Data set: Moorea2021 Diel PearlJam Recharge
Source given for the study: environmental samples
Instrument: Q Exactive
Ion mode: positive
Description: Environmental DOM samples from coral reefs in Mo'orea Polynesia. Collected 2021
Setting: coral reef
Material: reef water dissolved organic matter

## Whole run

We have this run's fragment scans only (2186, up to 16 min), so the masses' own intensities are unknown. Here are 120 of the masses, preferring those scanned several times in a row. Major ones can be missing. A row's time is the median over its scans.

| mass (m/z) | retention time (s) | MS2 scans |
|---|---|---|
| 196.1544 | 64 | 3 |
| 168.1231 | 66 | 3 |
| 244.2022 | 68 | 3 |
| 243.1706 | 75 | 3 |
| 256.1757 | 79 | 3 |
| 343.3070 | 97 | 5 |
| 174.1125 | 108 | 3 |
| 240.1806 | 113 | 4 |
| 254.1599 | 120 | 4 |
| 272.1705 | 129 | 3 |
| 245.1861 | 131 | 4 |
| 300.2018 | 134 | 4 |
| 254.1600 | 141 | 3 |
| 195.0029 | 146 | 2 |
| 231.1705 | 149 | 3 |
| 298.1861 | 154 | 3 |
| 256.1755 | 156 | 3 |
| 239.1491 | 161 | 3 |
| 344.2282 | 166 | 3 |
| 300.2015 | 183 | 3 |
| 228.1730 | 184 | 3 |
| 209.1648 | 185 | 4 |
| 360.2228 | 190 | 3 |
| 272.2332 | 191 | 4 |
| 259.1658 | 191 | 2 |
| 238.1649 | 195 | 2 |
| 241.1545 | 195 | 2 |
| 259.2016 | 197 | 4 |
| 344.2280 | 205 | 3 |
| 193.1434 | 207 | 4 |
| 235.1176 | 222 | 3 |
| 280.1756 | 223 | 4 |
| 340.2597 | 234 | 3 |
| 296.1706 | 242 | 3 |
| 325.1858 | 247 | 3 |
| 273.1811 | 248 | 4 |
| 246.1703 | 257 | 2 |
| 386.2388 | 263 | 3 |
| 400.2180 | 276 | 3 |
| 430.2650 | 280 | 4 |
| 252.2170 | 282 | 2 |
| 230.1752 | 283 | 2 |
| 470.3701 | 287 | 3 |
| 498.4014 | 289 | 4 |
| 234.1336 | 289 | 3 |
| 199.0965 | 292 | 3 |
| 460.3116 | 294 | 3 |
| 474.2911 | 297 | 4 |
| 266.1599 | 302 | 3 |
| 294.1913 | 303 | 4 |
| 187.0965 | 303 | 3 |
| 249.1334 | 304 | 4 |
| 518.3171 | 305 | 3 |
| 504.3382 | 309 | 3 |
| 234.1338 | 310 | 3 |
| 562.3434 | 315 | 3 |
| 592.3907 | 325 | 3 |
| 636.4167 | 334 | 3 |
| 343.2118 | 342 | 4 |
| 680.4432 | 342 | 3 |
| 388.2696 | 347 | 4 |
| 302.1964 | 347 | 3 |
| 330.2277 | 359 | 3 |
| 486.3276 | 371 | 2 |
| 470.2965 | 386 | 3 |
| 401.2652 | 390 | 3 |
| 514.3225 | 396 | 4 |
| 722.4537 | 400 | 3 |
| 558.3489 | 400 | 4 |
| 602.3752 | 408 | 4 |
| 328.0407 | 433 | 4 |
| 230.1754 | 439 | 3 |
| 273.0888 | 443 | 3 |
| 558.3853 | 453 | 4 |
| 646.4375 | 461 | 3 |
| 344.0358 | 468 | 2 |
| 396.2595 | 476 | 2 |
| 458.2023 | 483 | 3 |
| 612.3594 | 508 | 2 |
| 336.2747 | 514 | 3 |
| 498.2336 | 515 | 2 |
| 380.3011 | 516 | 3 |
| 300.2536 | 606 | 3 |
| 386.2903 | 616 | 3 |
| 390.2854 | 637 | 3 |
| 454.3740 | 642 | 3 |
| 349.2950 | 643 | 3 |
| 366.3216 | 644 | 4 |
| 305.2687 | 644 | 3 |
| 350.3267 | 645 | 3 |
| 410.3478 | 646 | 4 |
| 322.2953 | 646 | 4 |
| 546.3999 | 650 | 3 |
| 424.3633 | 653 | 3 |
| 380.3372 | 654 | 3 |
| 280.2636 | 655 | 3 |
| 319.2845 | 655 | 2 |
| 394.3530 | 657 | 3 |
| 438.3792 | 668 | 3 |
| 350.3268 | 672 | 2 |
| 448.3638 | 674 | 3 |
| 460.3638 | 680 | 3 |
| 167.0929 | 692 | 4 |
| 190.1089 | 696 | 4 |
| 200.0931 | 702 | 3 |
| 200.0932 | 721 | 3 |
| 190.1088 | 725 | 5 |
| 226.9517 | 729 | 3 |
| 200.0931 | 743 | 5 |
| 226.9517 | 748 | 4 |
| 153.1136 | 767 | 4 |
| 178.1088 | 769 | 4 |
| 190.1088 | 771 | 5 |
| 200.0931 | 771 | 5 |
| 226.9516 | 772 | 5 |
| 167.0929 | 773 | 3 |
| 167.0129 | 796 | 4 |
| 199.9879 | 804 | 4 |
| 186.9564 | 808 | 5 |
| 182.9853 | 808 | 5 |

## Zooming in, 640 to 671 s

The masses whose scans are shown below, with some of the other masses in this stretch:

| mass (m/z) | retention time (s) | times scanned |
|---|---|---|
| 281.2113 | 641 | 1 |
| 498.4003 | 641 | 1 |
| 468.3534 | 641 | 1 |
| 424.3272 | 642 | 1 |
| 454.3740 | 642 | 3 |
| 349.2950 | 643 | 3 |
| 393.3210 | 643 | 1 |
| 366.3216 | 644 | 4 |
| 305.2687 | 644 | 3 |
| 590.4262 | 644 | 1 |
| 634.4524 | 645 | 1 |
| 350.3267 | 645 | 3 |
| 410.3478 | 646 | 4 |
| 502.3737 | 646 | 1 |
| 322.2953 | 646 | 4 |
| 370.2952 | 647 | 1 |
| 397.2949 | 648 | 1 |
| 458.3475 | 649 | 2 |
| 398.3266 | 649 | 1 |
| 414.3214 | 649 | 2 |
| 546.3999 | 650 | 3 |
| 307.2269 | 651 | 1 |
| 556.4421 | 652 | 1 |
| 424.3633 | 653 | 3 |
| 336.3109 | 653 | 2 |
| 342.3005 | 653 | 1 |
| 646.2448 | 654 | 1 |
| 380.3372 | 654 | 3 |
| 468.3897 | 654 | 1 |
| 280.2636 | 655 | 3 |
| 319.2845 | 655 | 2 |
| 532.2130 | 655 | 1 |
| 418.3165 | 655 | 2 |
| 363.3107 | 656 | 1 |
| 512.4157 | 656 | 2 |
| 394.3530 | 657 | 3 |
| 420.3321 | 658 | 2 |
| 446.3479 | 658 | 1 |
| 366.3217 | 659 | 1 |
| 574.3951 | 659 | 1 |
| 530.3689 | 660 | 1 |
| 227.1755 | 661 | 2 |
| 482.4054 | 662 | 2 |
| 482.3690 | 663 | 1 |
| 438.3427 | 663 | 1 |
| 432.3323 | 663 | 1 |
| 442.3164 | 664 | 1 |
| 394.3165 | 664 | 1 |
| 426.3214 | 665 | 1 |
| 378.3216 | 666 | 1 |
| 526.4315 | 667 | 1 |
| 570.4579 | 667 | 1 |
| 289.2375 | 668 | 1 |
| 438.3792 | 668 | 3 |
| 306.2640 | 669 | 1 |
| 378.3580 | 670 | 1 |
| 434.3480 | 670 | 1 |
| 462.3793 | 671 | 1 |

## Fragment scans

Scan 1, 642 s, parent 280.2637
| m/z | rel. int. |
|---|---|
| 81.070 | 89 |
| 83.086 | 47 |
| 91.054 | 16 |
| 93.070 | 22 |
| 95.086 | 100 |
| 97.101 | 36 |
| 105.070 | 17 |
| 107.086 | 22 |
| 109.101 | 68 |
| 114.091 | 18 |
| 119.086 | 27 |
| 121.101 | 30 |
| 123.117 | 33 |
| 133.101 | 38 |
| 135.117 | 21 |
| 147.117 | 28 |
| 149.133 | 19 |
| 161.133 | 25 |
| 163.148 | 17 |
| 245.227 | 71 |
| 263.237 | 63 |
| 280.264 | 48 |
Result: Ion formula C18H34NO+; adduct and structure open.
Peak assignments: 81.070 C6H9+ | 83.086 C6H11+ | 91.054 C7H7+ | 93.070 C7H9+ | 95.086 C7H11+ | 97.101 C7H13+ | 105.070 C8H9+ | 107.086 C8H11+ | 109.101 C8H13+ | 114.091 C6H12NO+ | 119.086 C9H11+ | 121.101 C9H13+ | 123.117 C9H15+ | 133.101 C10H13+ | 135.117 C10H15+ | 147.117 C11H15+ | 149.133 C11H17+ | 163.148 C12H19+ | 245.227 C18H29+ | 263.237 C18H31O+ | 280.264 C18H34NO+ (precursor)

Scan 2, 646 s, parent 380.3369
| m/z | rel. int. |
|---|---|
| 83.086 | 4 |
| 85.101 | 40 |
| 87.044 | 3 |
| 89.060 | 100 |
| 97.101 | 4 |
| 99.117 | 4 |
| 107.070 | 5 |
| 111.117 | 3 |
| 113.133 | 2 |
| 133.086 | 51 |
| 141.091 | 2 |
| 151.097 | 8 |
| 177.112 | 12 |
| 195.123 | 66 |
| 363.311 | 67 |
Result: [M+NH4]+ of C20H42O5; probably 3,6,9,12-Tetraoxatetracosan-1-ol, CCCCCCCCCCCCOCCOCCOCCOCCO or a near isomer.
Peak assignments: 83.086 C6H11+ | 85.101 C6H13+ | 97.101 C7H13+ | 99.117 C7H15+ | 107.070 C4H11O3+ | 151.097 C6H15O4+ | 195.123 C8H19O5+ | 363.311 C20H43O5+

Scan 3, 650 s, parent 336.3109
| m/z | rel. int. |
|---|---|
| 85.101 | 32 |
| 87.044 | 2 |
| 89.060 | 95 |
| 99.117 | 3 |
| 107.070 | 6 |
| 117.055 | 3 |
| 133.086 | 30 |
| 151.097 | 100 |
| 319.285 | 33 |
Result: [M+NH4]+ of C18H38O4; probably Triethylene Glycol Monododecyl Ether, CCCCCCCCCCCCOCCOCCOCCO or a near isomer.
Peak assignments: 85.101 C6H13+ | 107.070 C4H11O3+ | 151.097 C6H15O4+ | 319.285 C18H39O4+

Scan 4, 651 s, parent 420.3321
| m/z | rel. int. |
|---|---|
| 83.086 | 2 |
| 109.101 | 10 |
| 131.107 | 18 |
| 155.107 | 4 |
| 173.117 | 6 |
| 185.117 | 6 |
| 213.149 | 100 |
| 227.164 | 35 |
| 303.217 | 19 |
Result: Ion C22H46NO6+, likely [M+NH4]+ of C22H42O6; structure open.
Peak assignments: 109.101 C8H13+ | 131.107 C7H15O2+ | 173.117 C9H17O3+ | 185.117 C10H17O3+ | 213.149 C12H21O3+ | 227.164 C13H23O3+ | 303.217 C16H31O5+

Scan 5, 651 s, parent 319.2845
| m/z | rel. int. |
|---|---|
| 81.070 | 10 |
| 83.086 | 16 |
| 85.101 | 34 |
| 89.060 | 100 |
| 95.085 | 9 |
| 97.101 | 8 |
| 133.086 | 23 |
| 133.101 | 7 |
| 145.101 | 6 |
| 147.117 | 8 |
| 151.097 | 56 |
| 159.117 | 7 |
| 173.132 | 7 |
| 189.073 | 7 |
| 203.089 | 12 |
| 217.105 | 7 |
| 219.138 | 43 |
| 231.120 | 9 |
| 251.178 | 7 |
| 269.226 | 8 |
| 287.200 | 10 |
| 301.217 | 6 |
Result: Appears at about the same time as scan 3, and the two masses fit one molecule, C18H38O4, as [M+NH4]+ there and [M+H]+ here. So this ion is probably C18H39O4+.
Peak assignments: 81.070 C6H9+ | 83.086 C6H11+ | 85.101 C6H13+ | 95.085 C7H11+ | 97.101 C7H13+ | 133.101 C10H13+ | 147.117 C11H15+ | 151.097 C6H15O4+
Structure candidates for C18H38O4 [M+H]+, most likely first: Triethylene Glycol Monododecyl Ether, CCCCCCCCCCCCOCCOCCOCCO, p=12% | 2-[2-[2-(5-methylundecoxy)ethoxy]ethoxy]ethanol, CCCCCCC(C)CCCCOCCOCCOCCO, p=3% | none of these, p=85%

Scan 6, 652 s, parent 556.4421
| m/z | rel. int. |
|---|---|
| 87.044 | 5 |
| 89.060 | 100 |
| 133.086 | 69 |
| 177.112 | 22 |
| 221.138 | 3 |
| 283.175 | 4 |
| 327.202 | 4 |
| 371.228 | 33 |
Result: [M+NH4]+ of C28H58O9; probably Octaethylene glycol monododecyl ether, CCCCCCCCCCCCOCCOCCOCCOCCOCCOCCOCCOCCO or a near isomer.
Peak assignments: 87.044 C4H7O2+ | 89.060 C4H9O2+ | 133.086 C6H13O3+ | 177.112 C8H17O4+ | 371.228 C16H35O9+

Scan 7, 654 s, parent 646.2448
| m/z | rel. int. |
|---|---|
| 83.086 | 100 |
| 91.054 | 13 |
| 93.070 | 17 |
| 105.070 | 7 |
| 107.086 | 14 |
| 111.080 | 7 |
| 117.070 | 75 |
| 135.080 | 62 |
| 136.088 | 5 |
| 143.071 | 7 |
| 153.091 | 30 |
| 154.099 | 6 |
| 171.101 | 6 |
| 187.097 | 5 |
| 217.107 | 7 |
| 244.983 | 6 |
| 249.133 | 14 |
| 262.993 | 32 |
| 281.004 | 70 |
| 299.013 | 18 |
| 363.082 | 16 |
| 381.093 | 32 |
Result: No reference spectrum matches. Formula candidates: C27H40N3O15+ 0.18. Low-mass fragments fit 153.091 C9H13O2+, 143.071 C7H11O3+, 135.080 C9H11O+, 117.070 C9H9+, 111.080 C7H11O+, 107.086 C8H11+, 105.070 C8H9+, 93.070 C7H9+, 91.054 C7H7+, 83.086 C6H11+.

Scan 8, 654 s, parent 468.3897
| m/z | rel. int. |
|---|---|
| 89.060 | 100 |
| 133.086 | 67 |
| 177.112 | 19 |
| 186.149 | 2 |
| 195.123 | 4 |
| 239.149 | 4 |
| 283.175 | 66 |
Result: Ion C24H54NO7+, likely [M+NH4]+ of C24H50O7; structure open.
Peak assignments: 195.123 C8H19O5+ | 239.149 C10H23O6+ | 283.175 C12H27O7+
Structure candidates for C24H50O7 [M+NH4]+, most likely first: Hexaethylene glycol monododecyl ether, CCCCCCCCCCCCOCCOCCOCCOCCOCCOCCO, p=38% | CCCCCCCCCCC(C)OCCOCCOCCOCCOCCOCCO (in silico), p=5% | none of these, p=57%

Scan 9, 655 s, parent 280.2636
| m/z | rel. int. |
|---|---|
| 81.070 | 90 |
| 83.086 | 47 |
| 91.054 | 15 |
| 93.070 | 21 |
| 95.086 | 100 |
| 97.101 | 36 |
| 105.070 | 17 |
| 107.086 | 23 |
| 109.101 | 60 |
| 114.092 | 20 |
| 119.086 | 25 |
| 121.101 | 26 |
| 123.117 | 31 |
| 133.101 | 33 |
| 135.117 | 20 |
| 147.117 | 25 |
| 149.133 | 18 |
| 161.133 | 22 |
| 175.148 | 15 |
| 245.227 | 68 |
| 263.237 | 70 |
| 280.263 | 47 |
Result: Ion formula C18H34NO+; adduct and structure open.
Peak assignments: 81.070 C6H9+ | 83.086 C6H11+ | 91.054 C7H7+ | 93.070 C7H9+ | 95.086 C7H11+ | 97.101 C7H13+ | 105.070 C8H9+ | 107.086 C8H11+ | 109.101 C8H13+ | 114.092 C6H12NO+ | 119.086 C9H11+ | 121.101 C9H13+ | 123.117 C9H15+ | 133.101 C10H13+ | 135.117 C10H15+ | 147.117 C11H15+ | 149.133 C11H17+ | 245.227 C18H29+ | 263.237 C18H31O+ | 280.263 C18H34NO+ (precursor)

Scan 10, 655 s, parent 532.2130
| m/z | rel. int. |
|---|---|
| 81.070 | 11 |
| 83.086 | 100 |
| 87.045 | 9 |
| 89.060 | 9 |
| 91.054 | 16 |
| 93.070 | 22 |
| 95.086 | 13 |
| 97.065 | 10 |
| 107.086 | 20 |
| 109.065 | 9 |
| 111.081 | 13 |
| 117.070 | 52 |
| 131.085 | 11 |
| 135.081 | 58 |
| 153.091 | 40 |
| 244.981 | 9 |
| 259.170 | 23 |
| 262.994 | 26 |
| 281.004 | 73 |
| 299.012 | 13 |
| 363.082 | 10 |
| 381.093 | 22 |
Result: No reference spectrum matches. Formula candidates: C22H34N3O12+ 0.11. Low-mass fragments fit 153.091 C9H13O2+, 135.081 C9H11O+, 131.085 C10H11+, 117.070 C9H9+, 111.081 C7H11O+, 109.065 C7H9O+, 107.086 C8H11+, 97.065 C6H9O+, 95.086 C7H11+, 93.070 C7H9+, 91.054 C7H7+, 89.060 C4H9O2+, 87.045 C4H7O2+, 83.086 C6H11+, 81.070 C6H9+.

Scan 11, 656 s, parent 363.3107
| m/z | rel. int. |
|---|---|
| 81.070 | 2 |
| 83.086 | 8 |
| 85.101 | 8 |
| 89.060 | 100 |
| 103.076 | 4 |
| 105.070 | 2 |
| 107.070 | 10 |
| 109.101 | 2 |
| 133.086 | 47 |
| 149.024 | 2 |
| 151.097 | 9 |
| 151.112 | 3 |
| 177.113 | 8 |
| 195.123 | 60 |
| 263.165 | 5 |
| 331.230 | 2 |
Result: Appears at about the same time as scan 2, and the two masses fit one molecule, C20H42O5, as [M+NH4]+ there and [M+H]+ here. [M+H]+ of C20H42O5; a weak lead is 3,6,9,12-Tetraoxatetracosan-1-ol, CCCCCCCCCCCCOCCOCCOCCOCCO or something close to it. Class: Organooxygen compounds.
Peak assignments: 83.086 C6H11+ | 85.101 C6H13+ | 107.070 C4H11O3+ | 151.097 C6H15O4+ | 195.123 C8H19O5+
Structure candidates for C20H42O5 [M+H]+, most likely first: 3,6,9,12-Tetraoxatetracosan-1-ol, CCCCCCCCCCCCOCCOCCOCCOCCO, p=30% | 2-[2-[2-[2-(3-methylundecoxy)ethoxy]ethoxy]ethoxy]ethanol, CCCCCCCCC(C)CCOCCOCCOCCOCCO, p=3% | none of these, p=67%

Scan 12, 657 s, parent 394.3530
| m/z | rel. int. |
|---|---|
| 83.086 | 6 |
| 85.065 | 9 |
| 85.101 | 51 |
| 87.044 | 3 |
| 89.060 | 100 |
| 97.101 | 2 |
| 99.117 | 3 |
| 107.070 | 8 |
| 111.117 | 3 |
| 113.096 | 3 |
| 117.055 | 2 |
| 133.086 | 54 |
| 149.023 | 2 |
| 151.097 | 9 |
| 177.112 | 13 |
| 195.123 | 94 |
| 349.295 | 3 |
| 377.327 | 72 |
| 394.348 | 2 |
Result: Ion C21H48NO5+, likely [M+NH4]+ of C21H44O5; structure open.
Peak assignments: 83.086 C6H11+ | 85.065 C5H9O+ | 85.101 C6H13+ | 107.070 C4H11O3+ | 151.097 C6H15O4+ | 195.123 C8H19O5+ | 377.327 C21H45O5+
Structure candidates for C21H44O5 [M+NH4]+, most likely first: 2-[2-[2-(2-tridecoxyethoxy)ethoxy]ethoxy]ethanol, CCCCCCCCCCCCCOCCOCCOCCOCCO, p=39% | 2-[2-[2-[2-(11-methyldodecoxy)ethoxy]ethoxy]ethoxy]ethanol, CC(C)CCCCCCCCCCOCCOCCOCCOCCO, p=11% | CCCCCCCCCC(C)CCOCCOCCOCCOCCO (in silico), p=3% | none of these, p=47%

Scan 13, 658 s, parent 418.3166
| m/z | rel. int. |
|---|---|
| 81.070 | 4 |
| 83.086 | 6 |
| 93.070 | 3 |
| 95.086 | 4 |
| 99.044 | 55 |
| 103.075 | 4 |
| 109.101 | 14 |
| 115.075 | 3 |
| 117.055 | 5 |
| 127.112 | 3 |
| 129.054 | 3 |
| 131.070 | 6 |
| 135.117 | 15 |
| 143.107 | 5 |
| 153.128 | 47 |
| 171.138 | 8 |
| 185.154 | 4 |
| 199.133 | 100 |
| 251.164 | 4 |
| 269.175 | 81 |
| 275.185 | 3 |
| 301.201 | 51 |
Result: Ion C22H44NO6+, likely [M+NH4]+ of C22H40O6; structure open.
Peak assignments: 83.086 C6H11+ | 95.086 C7H11+ | 99.044 C5H7O2+ | 109.101 C8H13+ | 117.055 C5H9O3+ | 131.070 C6H11O3+ | 135.117 C10H15+ | 143.107 C8H15O2+ | 153.128 C10H17O+ | 171.138 C10H19O2+ | 185.154 C11H21O2+ | 199.133 C11H19O3+ | 301.201 C16H29O5+

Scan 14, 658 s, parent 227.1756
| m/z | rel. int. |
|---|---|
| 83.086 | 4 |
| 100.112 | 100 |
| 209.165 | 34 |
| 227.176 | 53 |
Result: Ion formula C12H23N2O2+; adduct and structure open.
Peak assignments: 83.086 C6H11+ | 100.112 C6H14N+ | 209.165 C12H21N2O+ | 227.176 C12H23N2O2+ (precursor)

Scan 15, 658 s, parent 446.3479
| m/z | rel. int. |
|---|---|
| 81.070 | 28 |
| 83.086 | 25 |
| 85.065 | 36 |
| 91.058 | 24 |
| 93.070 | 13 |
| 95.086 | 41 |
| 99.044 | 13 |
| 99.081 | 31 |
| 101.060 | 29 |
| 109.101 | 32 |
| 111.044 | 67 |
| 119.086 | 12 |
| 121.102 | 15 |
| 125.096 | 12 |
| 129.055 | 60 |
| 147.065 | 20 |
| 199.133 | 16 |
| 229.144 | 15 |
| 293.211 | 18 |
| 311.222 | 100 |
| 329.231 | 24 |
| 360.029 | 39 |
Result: Ion C24H48NO6+, likely [M+NH4]+ of C24H44O6; structure open.
Peak assignments: 81.070 C6H9+ | 83.086 C6H11+ | 85.065 C5H9O+ | 93.070 C7H9+ | 95.086 C7H11+ | 99.044 C5H7O2+ | 99.081 C6H11O+ | 101.060 C5H9O2+ | 109.101 C8H13+ | 111.044 C6H7O2+ | 119.086 C9H11+ | 121.102 C9H13+ | 125.096 C8H13O+ | 129.055 C6H9O3+ | 147.065 C6H11O4+ | 199.133 C11H19O3+ | 229.144 C12H21O4+ | 329.231 C18H33O5+
Structure candidates for C24H44O6 [M+NH4]+, most likely first: [3-(2,3-dihydroxypropoxy)-3-oxopropyl] (Z)-octadec-9-enoate, CCCCCCCCC=CCCCCCCCC(=O)OCCC(=O)OCC(O)CO, p=20% | Sorbitan monooleate, CCCCCCCCC=CCCCCCCCC(=O)OCC(O)C1OCC(O)C1O, p=11% | none of these, p=69%

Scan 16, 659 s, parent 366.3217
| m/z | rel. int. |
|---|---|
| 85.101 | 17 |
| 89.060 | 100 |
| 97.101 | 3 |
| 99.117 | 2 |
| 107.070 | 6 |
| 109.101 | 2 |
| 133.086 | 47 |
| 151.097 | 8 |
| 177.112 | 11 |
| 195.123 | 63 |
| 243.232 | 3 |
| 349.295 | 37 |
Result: Ion C19H44NO5+, likely [M+NH4]+ of C19H40O5; structure open.
Peak assignments: 85.101 C6H13+ | 107.070 C4H11O3+ | 151.097 C6H15O4+ | 195.123 C8H19O5+ | 349.295 C19H41O5+
Structure candidates for C19H40O5 [M+NH4]+, most likely first: 2-[2-[2-(2-undecoxyethoxy)ethoxy]ethoxy]ethanol, CCCCCCCCCCCOCCOCCOCCOCCO, p=49% | none of these, p=51%

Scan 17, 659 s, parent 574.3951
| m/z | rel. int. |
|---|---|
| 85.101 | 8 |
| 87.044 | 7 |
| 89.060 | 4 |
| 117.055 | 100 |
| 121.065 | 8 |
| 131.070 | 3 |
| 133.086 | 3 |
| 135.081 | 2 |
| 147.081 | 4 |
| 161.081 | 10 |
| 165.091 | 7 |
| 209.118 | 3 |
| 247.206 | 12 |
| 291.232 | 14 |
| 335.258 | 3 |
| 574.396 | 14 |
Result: [M+NH4]+ of C30H52O9; a weak lead is CCCCCCCCCc1ccc(OCCOCCOCCOCCOCCOCCOCC(=O)OC)cc1 or something close to it.
Peak assignments: 85.101 C6H13+ | 87.044 C4H7O2+ | 89.060 C4H9O2+ | 117.055 C5H9O3+ | 121.065 C8H9O+ | 147.081 C10H11O+ | 161.081 C7H13O4+ | 165.091 C10H13O2+ | 247.206 C17H27O+ | 291.232 C19H31O2+ | 574.396 C30H56NO9+ (precursor)
Structure candidates for C30H52O9 [M+NH4]+, most likely first: CCCCCCCCCc1ccc(OCCOCCOCCOCCOCCOCCOCC(=O)OC)cc1, p=41% | CCCCCCCCCc1ccc(OCCOCCOCCOCCOCCOCCOCCC(=O)O)cc1, p=19% | none of these, p=40%

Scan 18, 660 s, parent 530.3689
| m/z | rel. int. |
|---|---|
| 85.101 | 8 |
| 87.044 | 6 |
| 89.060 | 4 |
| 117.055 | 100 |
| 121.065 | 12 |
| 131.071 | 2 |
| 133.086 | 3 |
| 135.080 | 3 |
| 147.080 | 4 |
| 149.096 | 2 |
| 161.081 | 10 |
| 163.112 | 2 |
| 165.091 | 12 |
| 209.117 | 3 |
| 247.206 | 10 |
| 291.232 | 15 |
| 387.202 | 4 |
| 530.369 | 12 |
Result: [M+NH4]+ of C28H48O8; a weak lead is CCCCCCCCCc1ccc(OCCOCCOCCOCCOCCOCC(=O)OC)cc1 or something close to it.
Peak assignments: 85.101 C6H13+ | 87.044 C4H7O2+ | 117.055 C5H9O3+ | 121.065 C8H9O+ | 161.081 C7H13O4+ | 165.091 C10H13O2+ | 247.206 C17H27O+ | 291.232 C19H31O2+ | 530.369 C28H52NO8+ (precursor)
Structure candidates for C28H48O8 [M+NH4]+, most likely first: CCCCCCCCCc1ccc(OCCOCCOCCOCCOCCOCC(=O)OC)cc1, p=27% | CCCCCCC(C)(C)c1ccc(OCCOCCOCCOCCOCCOCC(=O)OC)cc1 (in silico), p=9% | none of these, p=64%

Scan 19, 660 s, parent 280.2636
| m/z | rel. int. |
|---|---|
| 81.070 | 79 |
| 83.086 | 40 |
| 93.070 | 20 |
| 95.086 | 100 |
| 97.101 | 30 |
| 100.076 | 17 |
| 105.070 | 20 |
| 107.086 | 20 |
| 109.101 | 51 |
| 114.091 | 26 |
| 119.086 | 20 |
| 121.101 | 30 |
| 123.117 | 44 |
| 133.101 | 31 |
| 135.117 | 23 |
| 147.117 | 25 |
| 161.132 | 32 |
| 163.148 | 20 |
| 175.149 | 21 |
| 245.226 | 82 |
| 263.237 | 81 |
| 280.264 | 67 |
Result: Ion formula C18H34NO+; adduct and structure open.
Peak assignments: 81.070 C6H9+ | 83.086 C6H11+ | 93.070 C7H9+ | 95.086 C7H11+ | 97.101 C7H13+ | 100.076 C5H10NO+ | 105.070 C8H9+ | 107.086 C8H11+ | 109.101 C8H13+ | 114.091 C6H12NO+ | 119.086 C9H11+ | 121.101 C9H13+ | 123.117 C9H15+ | 133.101 C10H13+ | 135.117 C10H15+ | 147.117 C11H15+ | 163.148 C12H19+ | 245.226 C18H29+ | 263.237 C18H31O+ | 280.264 C18H34NO+ (precursor)

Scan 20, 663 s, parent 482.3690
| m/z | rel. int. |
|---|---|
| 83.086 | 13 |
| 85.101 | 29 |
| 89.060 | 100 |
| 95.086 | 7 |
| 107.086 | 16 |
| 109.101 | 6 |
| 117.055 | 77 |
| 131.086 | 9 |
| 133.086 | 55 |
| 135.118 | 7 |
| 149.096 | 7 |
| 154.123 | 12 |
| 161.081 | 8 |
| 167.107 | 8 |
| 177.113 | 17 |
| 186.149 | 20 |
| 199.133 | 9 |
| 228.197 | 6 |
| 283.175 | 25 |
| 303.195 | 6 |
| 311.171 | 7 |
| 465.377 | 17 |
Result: Ion C24H52NO8+, likely [M+NH4]+ of C24H48O8; structure open.
Peak assignments: 83.086 C6H11+ | 85.101 C6H13+ | 89.060 C4H9O2+ | 95.086 C7H11+ | 107.086 C8H11+ | 109.101 C8H13+ | 117.055 C5H9O3+ | 131.086 C10H11+ | 133.086 C6H13O3+ | 135.118 C10H15+ | 149.096 C10H13O+ | 154.123 C9H16NO+ | 161.081 C7H13O4+ | 167.107 C10H15O2+ | 177.113 C8H17O4+ | 186.149 C10H20NO2+ | 199.133 C11H19O3+ | 228.197 C13H26NO2+ | 283.175 C12H27O7+ | 311.171 C13H27O8+
Structure candidates for C24H48O8 [M+NH4]+, most likely first: CCCCCCCCCCCOCCOCCOCCOCCOCCOCC(=O)OC (in silico), p=17% | none of these, p=83%

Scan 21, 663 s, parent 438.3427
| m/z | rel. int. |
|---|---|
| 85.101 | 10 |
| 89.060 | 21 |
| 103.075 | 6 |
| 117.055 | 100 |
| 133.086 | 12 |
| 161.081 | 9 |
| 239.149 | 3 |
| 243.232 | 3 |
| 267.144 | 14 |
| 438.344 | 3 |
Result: Ion C22H48NO7+, likely [M+NH4]+ of C22H44O7; structure open.
Peak assignments: 85.101 C6H13+ | 89.060 C4H9O2+ | 103.075 C5H11O2+ | 117.055 C5H9O3+ | 133.086 C6H13O3+ | 161.081 C7H13O4+ | 267.144 C11H23O7+ | 438.344 C22H48NO7+ (precursor)
Structure candidates for C22H44O7 [M+NH4]+, most likely first: CCCCCCCCCCCOCCOCCOCCOCCOCC(=O)OC (in silico), p=17% | none of these, p=83%

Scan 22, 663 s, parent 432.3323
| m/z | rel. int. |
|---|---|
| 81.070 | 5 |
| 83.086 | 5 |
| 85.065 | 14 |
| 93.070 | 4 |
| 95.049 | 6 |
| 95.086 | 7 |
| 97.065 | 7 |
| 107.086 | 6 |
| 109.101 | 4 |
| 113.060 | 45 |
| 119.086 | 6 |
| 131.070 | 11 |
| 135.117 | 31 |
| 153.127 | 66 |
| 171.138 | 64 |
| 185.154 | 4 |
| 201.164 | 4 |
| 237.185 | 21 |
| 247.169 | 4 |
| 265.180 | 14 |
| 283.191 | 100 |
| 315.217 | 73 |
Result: Ion C23H46NO6+, likely [M+NH4]+ of C23H42O6; structure open.
Peak assignments: 81.070 C6H9+ | 83.086 C6H11+ | 85.065 C5H9O+ | 95.049 C6H7O+ | 95.086 C7H11+ | 97.065 C6H9O+ | 107.086 C8H11+ | 109.101 C8H13+ | 113.060 C6H9O2+ | 119.086 C9H11+ | 131.070 C6H11O3+ | 135.117 C10H15+ | 153.127 C10H17O+ | 171.138 C10H19O2+ | 237.185 C15H25O2+ | 315.217 C17H31O5+

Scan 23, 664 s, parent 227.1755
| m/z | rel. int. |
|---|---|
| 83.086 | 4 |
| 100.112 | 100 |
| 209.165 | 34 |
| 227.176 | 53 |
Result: Ion formula C12H23N2O2+; adduct and structure open.
Peak assignments: 100.112 C6H14N+ | 209.165 C12H21N2O+ | 227.176 C12H23N2O2+ (precursor)

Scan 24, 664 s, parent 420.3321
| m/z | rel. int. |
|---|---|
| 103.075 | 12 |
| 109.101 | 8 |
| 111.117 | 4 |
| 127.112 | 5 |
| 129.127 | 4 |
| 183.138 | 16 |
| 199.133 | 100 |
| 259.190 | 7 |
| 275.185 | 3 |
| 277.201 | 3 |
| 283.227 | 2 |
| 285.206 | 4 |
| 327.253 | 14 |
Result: [M+NH4]+ of C22H42O6; a weak lead is Bis(2-butoxyethyl) decanedioate, CCCCOCCOC(=O)CCCCCCCCC(=O)OCCOCCCC or something close to it.
Peak assignments: 103.075 C5H11O2+ | 109.101 C8H13+ | 127.112 C8H15O+ | 183.138 C11H19O2+ | 199.133 C11H19O3+ | 259.190 C14H27O4+ | 327.253 C19H35O4+

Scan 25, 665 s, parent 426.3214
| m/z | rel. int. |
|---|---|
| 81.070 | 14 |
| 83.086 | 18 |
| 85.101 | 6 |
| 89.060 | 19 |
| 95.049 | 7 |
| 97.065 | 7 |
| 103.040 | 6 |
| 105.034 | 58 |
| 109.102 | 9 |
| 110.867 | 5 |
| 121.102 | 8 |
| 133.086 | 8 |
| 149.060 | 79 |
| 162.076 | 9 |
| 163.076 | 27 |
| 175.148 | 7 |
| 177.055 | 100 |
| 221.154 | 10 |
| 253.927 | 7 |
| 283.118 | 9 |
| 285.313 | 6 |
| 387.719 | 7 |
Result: Tentative composition C24H44NO5+.
Peak assignments: 81.070 C6H9+ | 83.086 C6H11+ | 85.101 C6H13+ | 95.049 C6H7O+ | 97.065 C6H9O+ | 103.040 C4H7O3+ | 105.034 C7H5O+ | 109.102 C8H13+ | 121.102 C9H13+ | 149.060 C9H9O2+ | 162.076 C6H12NO4+ | 163.076 C10H11O2+ | 175.148 C13H19+ | 177.055 C10H9O3+ | 221.154 C14H21O2+

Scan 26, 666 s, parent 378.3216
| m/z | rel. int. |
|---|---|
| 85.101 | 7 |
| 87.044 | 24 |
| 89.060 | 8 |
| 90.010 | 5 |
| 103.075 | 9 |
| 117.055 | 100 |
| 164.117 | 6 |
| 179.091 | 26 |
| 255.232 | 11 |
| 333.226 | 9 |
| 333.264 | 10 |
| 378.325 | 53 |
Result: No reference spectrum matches. Formula candidates: C20H44NO5+ 0.87. If C20H44NO5+: fragment formulas: 333.264 C18H37O5+, 179.091 C7H15O5+, 117.055 C5H9O3+, 103.075 C5H11O2+, 87.044 C4H7O2+, 85.101 C6H13+. Losses from the precursor: C2H7N to 333.264.

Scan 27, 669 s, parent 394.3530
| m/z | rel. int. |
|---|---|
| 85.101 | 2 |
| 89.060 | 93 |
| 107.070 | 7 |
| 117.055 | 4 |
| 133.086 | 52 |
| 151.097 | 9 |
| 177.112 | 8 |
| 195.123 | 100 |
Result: Ion C21H48NO5+, likely [M+NH4]+ of C21H44O5; structure open. Class: Organooxygen compounds.
Peak assignments: 107.070 C4H11O3+ | 151.097 C6H15O4+ | 195.123 C8H19O5+
Structure candidates for C21H44O5 [M+NH4]+, most likely first: 2-[2-[2-(2-tridecoxyethoxy)ethoxy]ethoxy]ethanol, CCCCCCCCCCCCCOCCOCCOCCOCCO, p=13% | 2-[2-[2-(2-tridecan-7-yloxyethoxy)ethoxy]ethoxy]ethanol, CCCCCCC(CCCCCC)OCCOCCOCCOCCO, p=6% | CCCCCCCCCCCC(C)OCCOCCOCCOCCO (in silico), p=4% | none of these, p=77%

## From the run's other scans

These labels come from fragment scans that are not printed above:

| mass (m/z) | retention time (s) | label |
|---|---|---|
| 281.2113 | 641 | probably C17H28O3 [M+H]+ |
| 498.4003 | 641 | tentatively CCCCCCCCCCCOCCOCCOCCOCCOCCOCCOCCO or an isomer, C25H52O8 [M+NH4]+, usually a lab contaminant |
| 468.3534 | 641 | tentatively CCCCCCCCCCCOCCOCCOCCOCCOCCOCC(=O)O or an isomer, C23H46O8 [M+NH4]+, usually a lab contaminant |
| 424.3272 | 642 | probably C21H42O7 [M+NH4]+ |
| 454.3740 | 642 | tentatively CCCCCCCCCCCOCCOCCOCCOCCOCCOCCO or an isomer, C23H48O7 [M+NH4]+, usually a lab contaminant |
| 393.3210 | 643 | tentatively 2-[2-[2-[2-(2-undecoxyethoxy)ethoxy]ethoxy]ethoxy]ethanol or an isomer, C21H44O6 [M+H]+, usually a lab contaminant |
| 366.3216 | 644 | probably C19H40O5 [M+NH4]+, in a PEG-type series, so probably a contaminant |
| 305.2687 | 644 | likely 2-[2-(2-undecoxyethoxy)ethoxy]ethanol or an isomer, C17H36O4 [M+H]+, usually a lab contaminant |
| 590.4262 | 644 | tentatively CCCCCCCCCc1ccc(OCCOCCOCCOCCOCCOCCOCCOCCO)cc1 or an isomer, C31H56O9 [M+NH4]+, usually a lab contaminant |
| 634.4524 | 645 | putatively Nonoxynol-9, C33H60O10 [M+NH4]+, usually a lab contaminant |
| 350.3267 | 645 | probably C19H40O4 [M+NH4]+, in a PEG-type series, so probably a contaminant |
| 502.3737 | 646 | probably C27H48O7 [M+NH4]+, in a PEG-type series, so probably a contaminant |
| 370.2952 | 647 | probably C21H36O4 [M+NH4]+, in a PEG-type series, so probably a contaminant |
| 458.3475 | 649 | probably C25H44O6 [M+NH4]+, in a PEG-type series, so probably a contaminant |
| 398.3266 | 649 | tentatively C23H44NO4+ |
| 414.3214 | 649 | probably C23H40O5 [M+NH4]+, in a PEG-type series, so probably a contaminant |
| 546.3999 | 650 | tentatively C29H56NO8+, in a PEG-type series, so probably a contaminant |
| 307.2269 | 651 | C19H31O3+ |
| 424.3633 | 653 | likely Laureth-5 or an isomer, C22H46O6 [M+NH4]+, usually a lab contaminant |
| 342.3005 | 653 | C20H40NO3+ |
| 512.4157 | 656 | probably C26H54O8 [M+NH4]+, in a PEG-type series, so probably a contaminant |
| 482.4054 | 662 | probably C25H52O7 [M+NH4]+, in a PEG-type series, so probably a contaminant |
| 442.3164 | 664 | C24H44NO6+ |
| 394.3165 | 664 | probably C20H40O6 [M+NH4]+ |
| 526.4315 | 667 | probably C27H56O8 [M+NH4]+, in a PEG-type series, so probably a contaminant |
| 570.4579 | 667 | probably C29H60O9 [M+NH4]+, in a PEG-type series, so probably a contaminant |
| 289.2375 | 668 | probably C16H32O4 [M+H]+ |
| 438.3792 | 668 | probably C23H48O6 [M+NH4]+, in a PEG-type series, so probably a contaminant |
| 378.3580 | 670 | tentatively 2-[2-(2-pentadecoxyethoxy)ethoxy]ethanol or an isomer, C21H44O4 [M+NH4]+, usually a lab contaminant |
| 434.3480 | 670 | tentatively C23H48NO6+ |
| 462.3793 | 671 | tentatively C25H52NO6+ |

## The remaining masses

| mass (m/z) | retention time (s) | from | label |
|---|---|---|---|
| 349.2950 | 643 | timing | probably [M+H]+ of the molecule that gives 366.3216 (C19H40O5), in a PEG-type series, so probably a contaminant |
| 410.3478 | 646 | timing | probably [M+NH4]+ of the molecule that gives 393.3210 (C21H44O6), usually a lab contaminant |
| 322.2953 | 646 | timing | probably [M+NH4]+ of the molecule that gives 305.2687 (likely 2-[2-(2-undecoxyethoxy)ethoxy]ethanol or an isomer), usually a lab contaminant |
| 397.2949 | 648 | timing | probably [M+H]+ of the molecule that gives 414.3214 (C23H40O5), in a PEG-type series, so probably a contaminant |
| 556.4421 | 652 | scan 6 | likely Octaethylene glycol monododecyl ether or an isomer, C28H58O9 [M+NH4]+, usually a lab contaminant |
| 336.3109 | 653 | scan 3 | likely Triethylene Glycol Monododecyl Ether or an isomer, C18H38O4 [M+NH4]+, usually a lab contaminant |
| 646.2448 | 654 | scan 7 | unknown |
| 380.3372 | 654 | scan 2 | likely 3,6,9,12-Tetraoxatetracosan-1-ol or an isomer, C20H42O5 [M+NH4]+, usually a lab contaminant |
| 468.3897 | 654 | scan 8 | probably C24H50O7 [M+NH4]+, in a PEG-type series, so probably a contaminant |
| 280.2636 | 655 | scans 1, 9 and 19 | C18H34NO+ |
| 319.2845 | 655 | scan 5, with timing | probably [M+H]+ of the molecule that gives 336.3109 (likely Triethylene Glycol Monododecyl Ether or an isomer), usually a lab contaminant |
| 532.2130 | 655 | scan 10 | unknown |
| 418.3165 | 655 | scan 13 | probably C22H40O6 [M+NH4]+ |
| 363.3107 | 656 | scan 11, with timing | probably [M+H]+ of the molecule that gives 380.3372 (likely 3,6,9,12-Tetraoxatetracosan-1-ol or an isomer), usually a lab contaminant |
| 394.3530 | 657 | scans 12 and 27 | probably C21H44O5 [M+NH4]+, in a PEG-type series, so probably a contaminant |
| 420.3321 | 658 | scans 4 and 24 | tentatively Bis(2-butoxyethyl) decanedioate or an isomer, C22H42O6 [M+NH4]+, usually a lab contaminant |
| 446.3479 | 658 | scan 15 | probably C24H44O6 [M+NH4]+ |
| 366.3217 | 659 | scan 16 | probably C19H40O5 [M+NH4]+, in a PEG-type series, so probably a contaminant |
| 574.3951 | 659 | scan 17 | tentatively CCCCCCCCCc1ccc(OCCOCCOCCOCCOCCOCCOCC(=O)OC)cc1 or an isomer, C30H52O9 [M+NH4]+, usually a lab contaminant |
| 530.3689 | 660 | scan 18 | tentatively CCCCCCCCCc1ccc(OCCOCCOCCOCCOCCOCC(=O)OC)cc1 or an isomer, C28H48O8 [M+NH4]+, usually a lab contaminant |
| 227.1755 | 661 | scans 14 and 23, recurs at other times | C12H23N2O2+ (perhaps background, or a peak's tail) |
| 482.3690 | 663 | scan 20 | probably C24H48O8 [M+NH4]+ |
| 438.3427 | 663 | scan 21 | probably C22H44O7 [M+NH4]+ |
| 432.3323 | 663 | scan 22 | probably C23H42O6 [M+NH4]+ |
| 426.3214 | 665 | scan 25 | tentatively C24H44NO5+ |
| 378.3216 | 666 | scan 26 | unknown |
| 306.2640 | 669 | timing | probably [M+NH4]+ of the molecule that gives 289.2375 (C16H32O4) |

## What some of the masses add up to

- At 643 s, 2 masses probably come from one molecule, tentatively 2-[2-[2-[2-(2-undecoxyethoxy)ethoxy]ethoxy]ethoxy]ethanol or an isomer (C21H44O6), usually a lab contaminant: 393.3210 [M+H]+ and 410.3478 [M+NH4]+.
- At 644 s, 2 masses probably come from one molecule, C19H40O5, in a PEG-type series, so probably a contaminant: 366.3216 [M+NH4]+ and 349.2950 [M+H]+.
- At 644 s, 2 masses probably come from one molecule, likely 2-[2-(2-undecoxyethoxy)ethoxy]ethanol or an isomer (C17H36O4), usually a lab contaminant: 305.2687 [M+H]+ and 322.2953 [M+NH4]+.
- At 649 s, 2 masses probably come from one molecule, C23H40O5, in a PEG-type series, so probably a contaminant: 414.3214 [M+NH4]+ and 397.2949 [M+H]+.
- At 653 s, 2 masses probably come from one molecule, likely Triethylene Glycol Monododecyl Ether or an isomer (C18H38O4), usually a lab contaminant: 336.3109 [M+NH4]+ and 319.2845 [M+H]+.
- At 654 s, 2 masses probably come from one molecule, likely 3,6,9,12-Tetraoxatetracosan-1-ol or an isomer (C20H42O5), usually a lab contaminant: 380.3372 [M+NH4]+ and 363.3107 [M+H]+.
- At 668 s, 2 masses probably come from one molecule, C16H32O4: 289.2375 [M+H]+ and 306.2640 [M+NH4]+.